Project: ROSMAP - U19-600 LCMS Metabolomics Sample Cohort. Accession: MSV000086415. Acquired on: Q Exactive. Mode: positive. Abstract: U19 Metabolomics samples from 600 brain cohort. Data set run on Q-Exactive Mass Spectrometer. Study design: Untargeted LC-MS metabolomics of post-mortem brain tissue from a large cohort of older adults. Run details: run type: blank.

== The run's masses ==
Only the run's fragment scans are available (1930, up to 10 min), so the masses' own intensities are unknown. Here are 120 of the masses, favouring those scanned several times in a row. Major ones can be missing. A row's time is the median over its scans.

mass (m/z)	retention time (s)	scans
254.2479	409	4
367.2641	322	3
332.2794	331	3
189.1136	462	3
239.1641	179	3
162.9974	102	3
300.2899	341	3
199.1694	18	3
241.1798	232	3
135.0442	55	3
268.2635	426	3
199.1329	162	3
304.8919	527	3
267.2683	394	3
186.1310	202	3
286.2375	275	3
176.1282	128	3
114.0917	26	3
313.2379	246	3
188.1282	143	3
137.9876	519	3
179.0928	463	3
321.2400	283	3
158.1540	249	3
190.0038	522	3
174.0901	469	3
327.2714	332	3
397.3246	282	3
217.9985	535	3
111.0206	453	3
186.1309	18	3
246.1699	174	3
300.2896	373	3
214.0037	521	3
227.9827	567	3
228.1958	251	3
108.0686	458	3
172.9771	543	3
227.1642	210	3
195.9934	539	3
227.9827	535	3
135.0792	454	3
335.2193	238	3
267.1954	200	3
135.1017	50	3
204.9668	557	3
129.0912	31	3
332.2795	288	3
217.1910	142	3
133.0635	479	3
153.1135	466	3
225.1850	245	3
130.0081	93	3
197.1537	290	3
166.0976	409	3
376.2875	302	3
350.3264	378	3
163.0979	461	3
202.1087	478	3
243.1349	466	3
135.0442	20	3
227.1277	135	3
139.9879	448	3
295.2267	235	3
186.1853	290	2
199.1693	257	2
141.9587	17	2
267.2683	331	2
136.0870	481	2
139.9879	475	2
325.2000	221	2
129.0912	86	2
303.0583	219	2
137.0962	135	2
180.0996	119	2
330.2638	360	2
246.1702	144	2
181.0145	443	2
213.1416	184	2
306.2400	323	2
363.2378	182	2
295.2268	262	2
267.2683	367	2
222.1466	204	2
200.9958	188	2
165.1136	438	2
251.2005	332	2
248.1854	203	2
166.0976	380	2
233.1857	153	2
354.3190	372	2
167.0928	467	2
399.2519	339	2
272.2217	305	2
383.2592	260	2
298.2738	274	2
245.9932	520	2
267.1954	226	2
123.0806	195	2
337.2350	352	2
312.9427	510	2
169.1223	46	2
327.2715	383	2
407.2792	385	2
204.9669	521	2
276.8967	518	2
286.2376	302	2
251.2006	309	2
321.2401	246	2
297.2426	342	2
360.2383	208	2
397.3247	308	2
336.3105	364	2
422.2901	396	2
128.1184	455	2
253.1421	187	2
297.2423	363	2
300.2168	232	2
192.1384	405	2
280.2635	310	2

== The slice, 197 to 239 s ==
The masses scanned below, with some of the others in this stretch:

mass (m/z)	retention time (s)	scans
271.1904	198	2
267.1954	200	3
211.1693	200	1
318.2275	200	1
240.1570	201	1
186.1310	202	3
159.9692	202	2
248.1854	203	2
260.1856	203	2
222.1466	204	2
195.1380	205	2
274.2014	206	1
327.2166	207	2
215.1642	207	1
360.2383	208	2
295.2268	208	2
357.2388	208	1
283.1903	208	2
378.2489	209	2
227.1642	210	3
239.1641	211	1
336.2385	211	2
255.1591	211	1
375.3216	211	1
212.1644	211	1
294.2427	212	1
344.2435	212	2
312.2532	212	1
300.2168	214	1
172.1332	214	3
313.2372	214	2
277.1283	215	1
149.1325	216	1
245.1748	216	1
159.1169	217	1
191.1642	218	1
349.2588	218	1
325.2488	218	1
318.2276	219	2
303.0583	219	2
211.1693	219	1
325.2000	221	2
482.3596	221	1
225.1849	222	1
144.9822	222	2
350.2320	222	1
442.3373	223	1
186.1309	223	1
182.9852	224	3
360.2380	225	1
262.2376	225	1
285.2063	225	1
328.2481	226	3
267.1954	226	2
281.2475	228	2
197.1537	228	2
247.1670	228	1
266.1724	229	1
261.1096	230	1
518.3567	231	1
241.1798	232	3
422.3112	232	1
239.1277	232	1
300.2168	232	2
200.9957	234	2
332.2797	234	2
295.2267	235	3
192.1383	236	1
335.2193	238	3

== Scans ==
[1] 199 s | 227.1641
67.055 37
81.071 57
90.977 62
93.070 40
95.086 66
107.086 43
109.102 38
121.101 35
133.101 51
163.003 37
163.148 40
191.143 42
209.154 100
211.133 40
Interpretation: Ion C13H23O3+, likely [M+H]+ of C13H22O3; structure open.
Peaks: 67.055: C5H7+ loss of C8H16O3 | 81.071: C6H9+ loss of C7H14O3 | 93.070: C7H9+ loss of C6H14O3 | 95.086: C7H11+ loss of C6H12O3 | 107.086: C8H11+ loss of C5H12O3 | 109.102: C8H13+ loss of C5H10O3 | 121.101: C9H13+ loss of C4H10O3 | 133.101: C10H13+ | 163.148: C12H19+ loss of CH2O2 + H2O | 191.143: C13H19O+ loss of 2 H2O | 209.154: C13H21O2+ loss of H2O | 211.133: C12H19O3+ loss of CH4

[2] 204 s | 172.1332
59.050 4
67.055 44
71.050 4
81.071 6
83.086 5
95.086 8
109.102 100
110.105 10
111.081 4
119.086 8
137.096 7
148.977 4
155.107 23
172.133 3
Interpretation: Composition C9H18NO2+; not identified further.
Peaks: 67.055: C5H7+ loss of C4H11NO2 | 71.050: C4H7O+ loss of C5H11NO | 81.071: C6H9+ loss of C3H9NO2 | 83.086: C6H11+ loss of C3H7NO2 | 95.086: C7H11+ loss of C2H7NO2 | 109.102: C8H13+ loss of CH5NO2 | 119.086: C9H11+ loss of 2 H2O + NH3 | 137.096: C9H13O+ loss of H2O + NH3 | 155.107: C9H15O2+ loss of NH3 | 172.133: C9H18NO2+ precursor

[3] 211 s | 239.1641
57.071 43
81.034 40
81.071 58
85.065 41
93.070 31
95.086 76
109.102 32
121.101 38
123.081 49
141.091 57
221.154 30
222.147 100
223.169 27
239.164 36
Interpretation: Composition C14H23O3+; not identified further.
Peaks: 57.071: C4H9+ loss of C10H14O3 | 81.034: C5H5O+ loss of C9H18O2 | 81.071: C6H9+ loss of C8H14O3 | 85.065: C5H9O+ loss of C9H14O2 | 93.070: C7H9+ loss of C7H14O3 | 95.086: C7H11+ loss of C7H12O3 | 109.102: C8H13+ loss of C6H10O3 | 121.101: C9H13+ loss of C5H10O3 | 123.081: C8H11O+ loss of C6H12O2 | 141.091: C8H13O2+ loss of C6H10O | 221.154: C14H21O2+ loss of H2O | 239.164: C14H23O3+ precursor

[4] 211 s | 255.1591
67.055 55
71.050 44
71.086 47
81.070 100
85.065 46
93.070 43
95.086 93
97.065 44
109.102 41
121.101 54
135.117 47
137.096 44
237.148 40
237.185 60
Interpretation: Ion C14H23O4+, likely [M+H]+ of C14H22O4; structure open.
Peaks: 67.055: C5H7+ loss of C9H16O4 | 71.050: C4H7O+ loss of C10H16O3 | 71.086: C5H11+ loss of C9H12O4 | 81.070: C6H9+ loss of C8H14O4 | 85.065: C5H9O+ loss of C9H14O3 | 93.070: C7H9+ loss of C7H14O4 | 95.086: C7H11+ loss of C7H12O4 | 97.065: C6H9O+ loss of C8H14O3 | 109.102: C8H13+ loss of C6H10O4 | 121.101: C9H13+ loss of C5H10O4 | 135.117: C10H15+ loss of C4H8O4 | 137.096: C9H13O+ loss of C5H10O3 | 237.148: C14H21O3+ loss of H2O

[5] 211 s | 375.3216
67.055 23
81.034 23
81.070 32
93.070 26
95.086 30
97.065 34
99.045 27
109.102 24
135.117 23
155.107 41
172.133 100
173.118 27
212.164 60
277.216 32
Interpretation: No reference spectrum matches. No formula scored well. Fragments with one fitting formula: 173.118 C9H17O3+, 172.133 C9H18NO2+, 155.107 C9H15O2+, 135.117 C10H15+, 109.102 C8H13+, 99.045 C5H7O2+, 97.065 C6H9O+, 95.086 C7H11+, 93.070 C7H9+, 81.070 C6H9+, 81.034 C5H5O+.

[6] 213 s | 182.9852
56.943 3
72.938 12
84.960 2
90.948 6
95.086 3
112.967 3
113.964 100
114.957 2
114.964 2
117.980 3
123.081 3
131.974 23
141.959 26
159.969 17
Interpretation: Reads as inorganic or metal-containing ion.

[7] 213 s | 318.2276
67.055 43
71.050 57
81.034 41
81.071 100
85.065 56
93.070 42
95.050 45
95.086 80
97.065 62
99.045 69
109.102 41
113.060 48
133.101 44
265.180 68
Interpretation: Ion C16H32NO5+, likely [M+NH4]+ of C16H28O5; structure open.
Peaks: 67.055: C5H7+ | 71.050: C4H7O+ | 81.034: C5H5O+ | 81.071: C6H9+ | 85.065: C5H9O+ | 93.070: C7H9+ | 95.050: C6H7O+ | 95.086: C7H11+ | 97.065: C6H9O+ | 99.045: C5H7O2+ | 109.102: C8H13+ | 113.060: C6H9O2+ | 133.101: C10H13+ | 265.180: C16H25O3+ loss of 2 H2O + NH3

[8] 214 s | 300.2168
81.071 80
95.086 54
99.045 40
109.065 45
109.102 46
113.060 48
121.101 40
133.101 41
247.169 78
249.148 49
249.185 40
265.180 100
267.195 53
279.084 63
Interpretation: Ion C16H30NO4+, likely [M+NH4]+ of C16H26O4; structure open.
Peaks: 81.071: C6H9+ | 95.086: C7H11+ | 99.045: C5H7O2+ | 109.065: C7H9O+ loss of C9H21NO3 | 109.102: C8H13+ loss of C8H17NO4 | 113.060: C6H9O2+ loss of C10H21NO2 | 121.101: C9H13+ loss of C7H17NO4 | 133.101: C10H13+ | 247.169: C16H23O2+ loss of 2 H2O + NH3 | 265.180: C16H25O3+ loss of H2O + NH3

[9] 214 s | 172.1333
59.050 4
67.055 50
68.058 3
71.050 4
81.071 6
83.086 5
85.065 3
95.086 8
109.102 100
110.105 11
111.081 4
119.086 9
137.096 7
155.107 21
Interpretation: Ion C9H18NO2+, likely [M+NH4]+ of C9H14O2; structure open.
Peaks: 67.055: C5H7+ loss of C4H11NO2 | 71.050: C4H7O+ loss of C5H11NO | 81.071: C6H9+ loss of C3H9NO2 | 83.086: C6H11+ loss of C3H7NO2 | 95.086: C7H11+ loss of C2H7NO2 | 109.102: C8H13+ loss of CH5NO2 | 119.086: C9H11+ loss of 2 H2O + NH3 | 137.096: C9H13O+ loss of H2O + NH3 | 155.107: C9H15O2+ loss of NH3

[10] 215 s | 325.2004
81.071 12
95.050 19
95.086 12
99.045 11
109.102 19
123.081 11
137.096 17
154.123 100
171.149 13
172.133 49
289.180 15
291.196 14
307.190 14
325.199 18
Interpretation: Tentative composition C18H29O5+. This scan alone may not settle the call.

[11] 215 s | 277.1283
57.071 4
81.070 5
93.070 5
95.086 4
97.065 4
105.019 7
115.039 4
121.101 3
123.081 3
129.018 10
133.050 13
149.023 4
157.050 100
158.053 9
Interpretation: Likely Triethyl citrate, CCOC(=O)CC(O)(CC(=O)OCC)C(=O)OCC (C12H20O7, [M+H]+). Class: Carboxylic acids and derivatives.
Structure candidates for C12H20O7 [M+H]+, most likely first: Triethyl citrate, CCOC(=O)CC(O)(CC(=O)OCC)C(=O)OCC, p=89% | none of these, p=11%
Peaks: 81.070: C6H9+ loss of C6H12O7 | 93.070: C7H9+ loss of C5H12O7 | 97.065: C6H9O+ loss of C6H12O6 | 105.019: C3H5O4+ loss of C9H16O3 | 115.039: C5H7O3+ loss of C7H14O4 | 129.018: C5H5O4+ loss of C7H16O3 | 133.050: C5H9O4+ loss of C7H12O3 | 157.050: C7H9O4+ loss of C5H12O3

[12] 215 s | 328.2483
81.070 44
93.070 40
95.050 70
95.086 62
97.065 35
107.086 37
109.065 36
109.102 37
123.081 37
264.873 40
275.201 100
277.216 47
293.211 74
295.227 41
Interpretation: Composition C18H34NO4+; not identified further.
Peaks: 81.070: C6H9+ | 93.070: C7H9+ | 95.050: C6H7O+ | 95.086: C7H11+ | 97.065: C6H9O+ | 107.086: C8H11+ | 109.065: C7H9O+ | 109.102: C8H13+ | 123.081: C8H11O+ | 275.201: C18H27O2+ loss of 2 H2O + NH3 | 293.211: C18H29O3+ loss of H2O + NH3

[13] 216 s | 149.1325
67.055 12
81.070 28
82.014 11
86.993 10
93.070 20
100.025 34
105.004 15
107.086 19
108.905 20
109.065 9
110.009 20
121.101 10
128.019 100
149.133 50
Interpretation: Composition C11H17+; not identified further. Much of the strong signal is not assigned to this ion.

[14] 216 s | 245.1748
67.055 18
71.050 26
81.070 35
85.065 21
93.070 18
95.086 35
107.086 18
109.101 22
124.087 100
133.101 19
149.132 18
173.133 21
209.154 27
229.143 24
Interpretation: Ion C13H25O4+, likely [M+H]+ of C13H24O4; structure open.
Structure candidates for C13H24O4 [M+H]+, most likely first: Brassylic acid, O=C(O)CCCCCCCCCCCC(=O)O, p=16% | none of these, p=84%
Peaks: 67.055: C5H7+ loss of C8H18O4 | 71.050: C4H7O+ loss of C9H18O3 | 81.070: C6H9+ loss of C7H16O4 | 85.065: C5H9O+ loss of C8H16O3 | 93.070: C7H9+ | 95.086: C7H11+ loss of C6H14O4 | 107.086: C8H11+ | 109.101: C8H13+ loss of C5H12O4 | 133.101: C10H13+ | 149.132: C11H17+ | 173.133: C13H17+ | 209.154: C13H21O2+ loss of 2 H2O | 229.143: C12H21O4+ loss of CH4

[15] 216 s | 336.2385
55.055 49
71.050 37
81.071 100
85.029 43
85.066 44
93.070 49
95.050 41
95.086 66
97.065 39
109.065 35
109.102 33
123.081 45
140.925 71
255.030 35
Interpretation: Ion C16H34NO6+, likely [M+NH4]+ of C16H30O6; structure open.
Peaks: 55.055: C4H7+ | 71.050: C4H7O+ | 81.071: C6H9+ | 85.029: C4H5O2+ | 85.066: C5H9O+ | 93.070: C7H9+ | 95.050: C6H7O+ | 95.086: C7H11+ | 97.065: C6H9O+ | 109.065: C7H9O+ | 109.102: C8H13+ | 123.081: C8H11O+

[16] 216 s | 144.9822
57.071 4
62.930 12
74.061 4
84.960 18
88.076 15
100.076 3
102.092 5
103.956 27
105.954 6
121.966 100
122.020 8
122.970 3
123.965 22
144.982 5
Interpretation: Reads as inorganic or metal-containing ion.

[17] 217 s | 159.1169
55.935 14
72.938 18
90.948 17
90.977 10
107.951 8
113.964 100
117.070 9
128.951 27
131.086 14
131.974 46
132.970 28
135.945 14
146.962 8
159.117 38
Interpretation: Composition C12H15+; not identified further. Possibly formed in the source. Much of the strong signal is not assigned to this ion.

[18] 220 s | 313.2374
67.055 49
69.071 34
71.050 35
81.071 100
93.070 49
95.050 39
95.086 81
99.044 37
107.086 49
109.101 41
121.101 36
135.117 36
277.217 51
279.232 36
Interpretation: Composition C18H33O4+; not identified further.
Peaks: 67.055: C5H7+ | 69.071: C5H9+ | 71.050: C4H7O+ | 81.071: C6H9+ | 93.070: C7H9+ | 95.050: C6H7O+ | 95.086: C7H11+ | 99.044: C5H7O2+ | 107.086: C8H11+ | 109.101: C8H13+ | 121.101: C9H13+ loss of C9H20O4 | 135.117: C10H15+ loss of C8H18O4 | 277.217: C18H29O2+ loss of 2 H2O

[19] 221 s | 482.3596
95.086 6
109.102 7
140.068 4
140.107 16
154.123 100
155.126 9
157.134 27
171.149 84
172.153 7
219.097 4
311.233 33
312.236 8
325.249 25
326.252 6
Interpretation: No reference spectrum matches. No formula scored well. Fragments with one fitting formula: 154.123 C9H16NO+, 109.102 C8H13+, 95.086 C7H11+.

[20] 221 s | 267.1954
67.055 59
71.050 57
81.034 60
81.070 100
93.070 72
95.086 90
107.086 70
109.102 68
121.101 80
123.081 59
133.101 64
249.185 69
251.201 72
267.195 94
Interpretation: Composition C16H27O3+; not identified further.
Peaks: 67.055: C5H7+ | 71.050: C4H7O+ loss of C12H20O2 | 81.034: C5H5O+ loss of C11H22O2 | 81.070: C6H9+ loss of C10H18O3 | 93.070: C7H9+ loss of C9H18O3 | 95.086: C7H11+ loss of C9H16O3 | 107.086: C8H11+ loss of C8H16O3 | 109.102: C8H13+ loss of C8H14O3 | 121.101: C9H13+ loss of C7H14O3 | 123.081: C8H11O+ loss of C8H16O2 | 133.101: C10H13+ loss of C6H14O3 | 249.185: C16H25O2+ loss of H2O | 267.195: C16H27O3+ precursor

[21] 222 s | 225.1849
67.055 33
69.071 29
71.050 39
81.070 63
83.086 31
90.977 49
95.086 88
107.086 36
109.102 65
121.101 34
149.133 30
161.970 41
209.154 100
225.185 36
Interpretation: Composition C14H25O2+; not identified further.
Peaks: 67.055: C5H7+ loss of C9H18O2 | 69.071: C5H9+ loss of C9H16O2 | 71.050: C4H7O+ loss of C10H18O | 81.070: C6H9+ loss of C8H16O2 | 83.086: C6H11+ loss of C8H14O2 | 95.086: C7H11+ loss of C7H14O2 | 107.086: C8H11+ loss of C6H14O2 | 109.102: C8H13+ loss of C6H12O2 | 121.101: C9H13+ loss of C5H12O2 | 149.133: C11H17+ loss of C3H8O2 | 209.154: C13H21O2+ loss of CH4 | 225.185: C14H25O2+ precursor

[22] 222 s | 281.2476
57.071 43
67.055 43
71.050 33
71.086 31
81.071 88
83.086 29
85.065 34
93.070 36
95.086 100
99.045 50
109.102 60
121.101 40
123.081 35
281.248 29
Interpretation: Composition C18H33O2+; not identified further.
Peaks: 57.071: C4H9+ | 67.055: C5H7+ | 71.050: C4H7O+ | 71.086: C5H11+ | 81.071: C6H9+ | 83.086: C6H11+ loss of C12H22O2 | 85.065: C5H9O+ loss of C13H24O | 93.070: C7H9+ loss of C11H24O2 | 95.086: C7H11+ loss of C11H22O2 | 99.045: C5H7O2+ loss of C13H26 | 109.102: C8H13+ loss of C10H20O2 | 121.101: C9H13+ loss of C9H20O2 | 123.081: C8H11O+ loss of C10H22O | 281.248: C18H33O2+ precursor

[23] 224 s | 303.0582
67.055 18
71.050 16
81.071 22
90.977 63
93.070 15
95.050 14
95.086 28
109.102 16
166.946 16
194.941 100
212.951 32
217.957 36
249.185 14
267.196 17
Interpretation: Reads as inorganic or metal-containing ion. This scan alone may not settle the call.

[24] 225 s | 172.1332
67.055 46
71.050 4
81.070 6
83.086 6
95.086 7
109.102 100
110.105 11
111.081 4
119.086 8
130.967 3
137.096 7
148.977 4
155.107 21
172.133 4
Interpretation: Ion C9H18NO2+, likely [M+NH4]+ of C9H14O2; structure open.
Peaks: 67.055: C5H7+ loss of C4H11NO2 | 71.050: C4H7O+ loss of C5H11NO | 81.070: C6H9+ loss of C3H9NO2 | 83.086: C6H11+ loss of C3H7NO2 | 95.086: C7H11+ loss of C2H7NO2 | 109.102: C8H13+ loss of CH5NO2 | 111.081: C7H11O+ loss of C2H7NO | 119.086: C9H11+ loss of 2 H2O + NH3 | 137.096: C9H13O+ loss of H2O + NH3 | 155.107: C9H15O2+ loss of NH3 | 172.133: C9H18NO2+ precursor

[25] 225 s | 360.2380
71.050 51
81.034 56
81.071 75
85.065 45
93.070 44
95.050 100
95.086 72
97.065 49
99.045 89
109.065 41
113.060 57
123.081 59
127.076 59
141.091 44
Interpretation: Ion C18H34NO6+, likely [M+NH4]+ of C18H30O6; structure open.
Peaks: 71.050: C4H7O+ | 81.034: C5H5O+ | 81.071: C6H9+ | 85.065: C5H9O+ | 93.070: C7H9+ | 95.050: C6H7O+ | 95.086: C7H11+ | 97.065: C6H9O+ | 99.045: C5H7O2+ | 109.065: C7H9O+ | 113.060: C6H9O2+ | 123.081: C8H11O+ | 127.076: C7H11O2+ | 141.091: C8H13O2+

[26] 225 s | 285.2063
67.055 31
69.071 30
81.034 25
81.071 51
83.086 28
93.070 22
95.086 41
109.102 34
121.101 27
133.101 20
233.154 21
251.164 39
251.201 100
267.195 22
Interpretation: Composition C16H29O4+; not identified further.
Peaks: 67.055: C5H7+ | 69.071: C5H9+ | 81.034: C5H5O+ | 81.071: C6H9+ | 83.086: C6H11+ | 93.070: C7H9+ loss of C9H20O4 | 95.086: C7H11+ loss of C9H18O4 | 109.102: C8H13+ loss of C8H16O4 | 121.101: C9H13+ loss of C7H16O4 | 133.101: C10H13+ | 233.154: C15H21O2+ | 251.164: C15H23O3+

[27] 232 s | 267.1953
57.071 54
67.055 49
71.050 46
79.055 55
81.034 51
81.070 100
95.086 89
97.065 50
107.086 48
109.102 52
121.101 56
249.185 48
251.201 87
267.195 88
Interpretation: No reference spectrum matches. No formula scored well. Precursor loses H2O to 249.185. Fragments with one fitting formula: 121.101 C9H13+, 109.102 C8H13+, 107.086 C8H11+, 97.065 C6H9O+, 95.086 C7H11+, 81.070 C6H9+, 81.034 C5H5O+, 79.055 C6H7+, 71.050 C4H7O+.

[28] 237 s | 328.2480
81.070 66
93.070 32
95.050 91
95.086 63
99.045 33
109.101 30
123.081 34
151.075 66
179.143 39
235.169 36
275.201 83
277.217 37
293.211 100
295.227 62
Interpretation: Ion C18H34NO4+, likely [M+NH4]+ of C18H30O4; structure open.
Peaks: 81.070: C6H9+ | 93.070: C7H9+ | 95.050: C6H7O+ | 95.086: C7H11+ | 99.045: C5H7O2+ | 109.101: C8H13+ | 123.081: C8H11O+ | 151.075: C9H11O2+ | 179.143: C12H19O+ loss of C6H15NO3 | 235.169: C15H23O2+ | 275.201: C18H27O2+ loss of 2 H2O + NH3 | 293.211: C18H29O3+ loss of H2O + NH3

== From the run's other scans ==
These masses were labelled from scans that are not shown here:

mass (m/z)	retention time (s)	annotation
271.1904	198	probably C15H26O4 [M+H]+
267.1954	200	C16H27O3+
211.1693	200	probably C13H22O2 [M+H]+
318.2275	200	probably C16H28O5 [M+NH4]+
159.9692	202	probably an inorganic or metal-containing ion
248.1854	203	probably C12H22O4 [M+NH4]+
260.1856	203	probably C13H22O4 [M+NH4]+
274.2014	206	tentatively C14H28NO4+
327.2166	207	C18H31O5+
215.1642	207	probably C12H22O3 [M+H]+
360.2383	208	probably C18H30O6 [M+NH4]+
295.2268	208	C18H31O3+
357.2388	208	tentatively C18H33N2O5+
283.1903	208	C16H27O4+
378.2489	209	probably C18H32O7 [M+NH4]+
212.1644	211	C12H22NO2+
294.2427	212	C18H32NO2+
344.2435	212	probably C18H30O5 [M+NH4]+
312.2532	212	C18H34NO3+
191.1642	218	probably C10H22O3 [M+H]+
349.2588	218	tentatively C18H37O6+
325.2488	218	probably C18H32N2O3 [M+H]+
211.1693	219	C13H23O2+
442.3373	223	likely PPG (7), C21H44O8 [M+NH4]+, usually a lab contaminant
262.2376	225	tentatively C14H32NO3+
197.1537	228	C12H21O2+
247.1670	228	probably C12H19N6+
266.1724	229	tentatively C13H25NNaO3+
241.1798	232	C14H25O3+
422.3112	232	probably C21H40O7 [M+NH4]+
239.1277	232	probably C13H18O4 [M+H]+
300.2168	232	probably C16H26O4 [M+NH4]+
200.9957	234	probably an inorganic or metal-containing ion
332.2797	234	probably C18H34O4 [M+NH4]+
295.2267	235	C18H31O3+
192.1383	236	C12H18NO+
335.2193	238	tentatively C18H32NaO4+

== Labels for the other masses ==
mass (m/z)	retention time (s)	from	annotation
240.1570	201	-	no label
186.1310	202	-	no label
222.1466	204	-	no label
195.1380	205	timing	probably [M+H-2H2O]+ of the molecule that gives 248.1854 (C12H22O4)
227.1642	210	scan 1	probably C13H22O3 [M+H]+
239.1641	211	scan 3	C14H23O3+
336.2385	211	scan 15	probably C16H30O6 [M+NH4]+
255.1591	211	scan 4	probably C14H22O4 [M+H]+
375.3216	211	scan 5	no label
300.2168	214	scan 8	probably C16H26O4 [M+NH4]+
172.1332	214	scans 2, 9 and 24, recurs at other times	probably C9H14O2 [M+NH4]+ (perhaps background, or a peak's tail)
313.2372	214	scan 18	C18H33O4+
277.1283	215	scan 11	likely Triethyl citrate, C12H20O7 [M+H]+, usually a lab contaminant
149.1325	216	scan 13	probably C11H17+ (the spectrum may be mixed)
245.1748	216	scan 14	probably C13H24O4 [M+H]+
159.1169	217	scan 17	probably C12H15+ (the spectrum may be mixed)
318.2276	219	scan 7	probably C16H28O5 [M+NH4]+
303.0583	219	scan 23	probably an inorganic or metal-containing ion
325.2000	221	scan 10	tentatively C18H29O5+
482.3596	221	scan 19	no label
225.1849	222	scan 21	C14H25O2+
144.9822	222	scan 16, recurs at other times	probably an inorganic or metal-containing ion (perhaps background, or a peak's tail)
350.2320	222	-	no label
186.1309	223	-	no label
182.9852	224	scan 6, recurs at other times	probably an inorganic or metal-containing ion (perhaps background, or a peak's tail)
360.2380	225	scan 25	probably C18H30O6 [M+NH4]+
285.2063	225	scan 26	C16H29O4+
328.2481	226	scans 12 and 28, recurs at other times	probably C18H30O4 [M+NH4]+ (perhaps background, or a peak's tail)
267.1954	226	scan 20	C16H27O3+
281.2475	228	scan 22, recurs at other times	C18H33O2+ (perhaps background, or a peak's tail)
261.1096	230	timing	probably [M+Na]+ of the molecule that gives 239.1277 (C13H18O4)
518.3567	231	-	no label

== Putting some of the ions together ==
- At 203 s, 2 masses probably come from one molecule, C12H22O4: 248.1854 [M+NH4]+ and 195.1380 [M+H-2H2O]+.
- At 232 s, 2 masses probably come from one molecule, C13H18O4: 239.1277 [M+H]+ and 261.1096 [M+Na]+.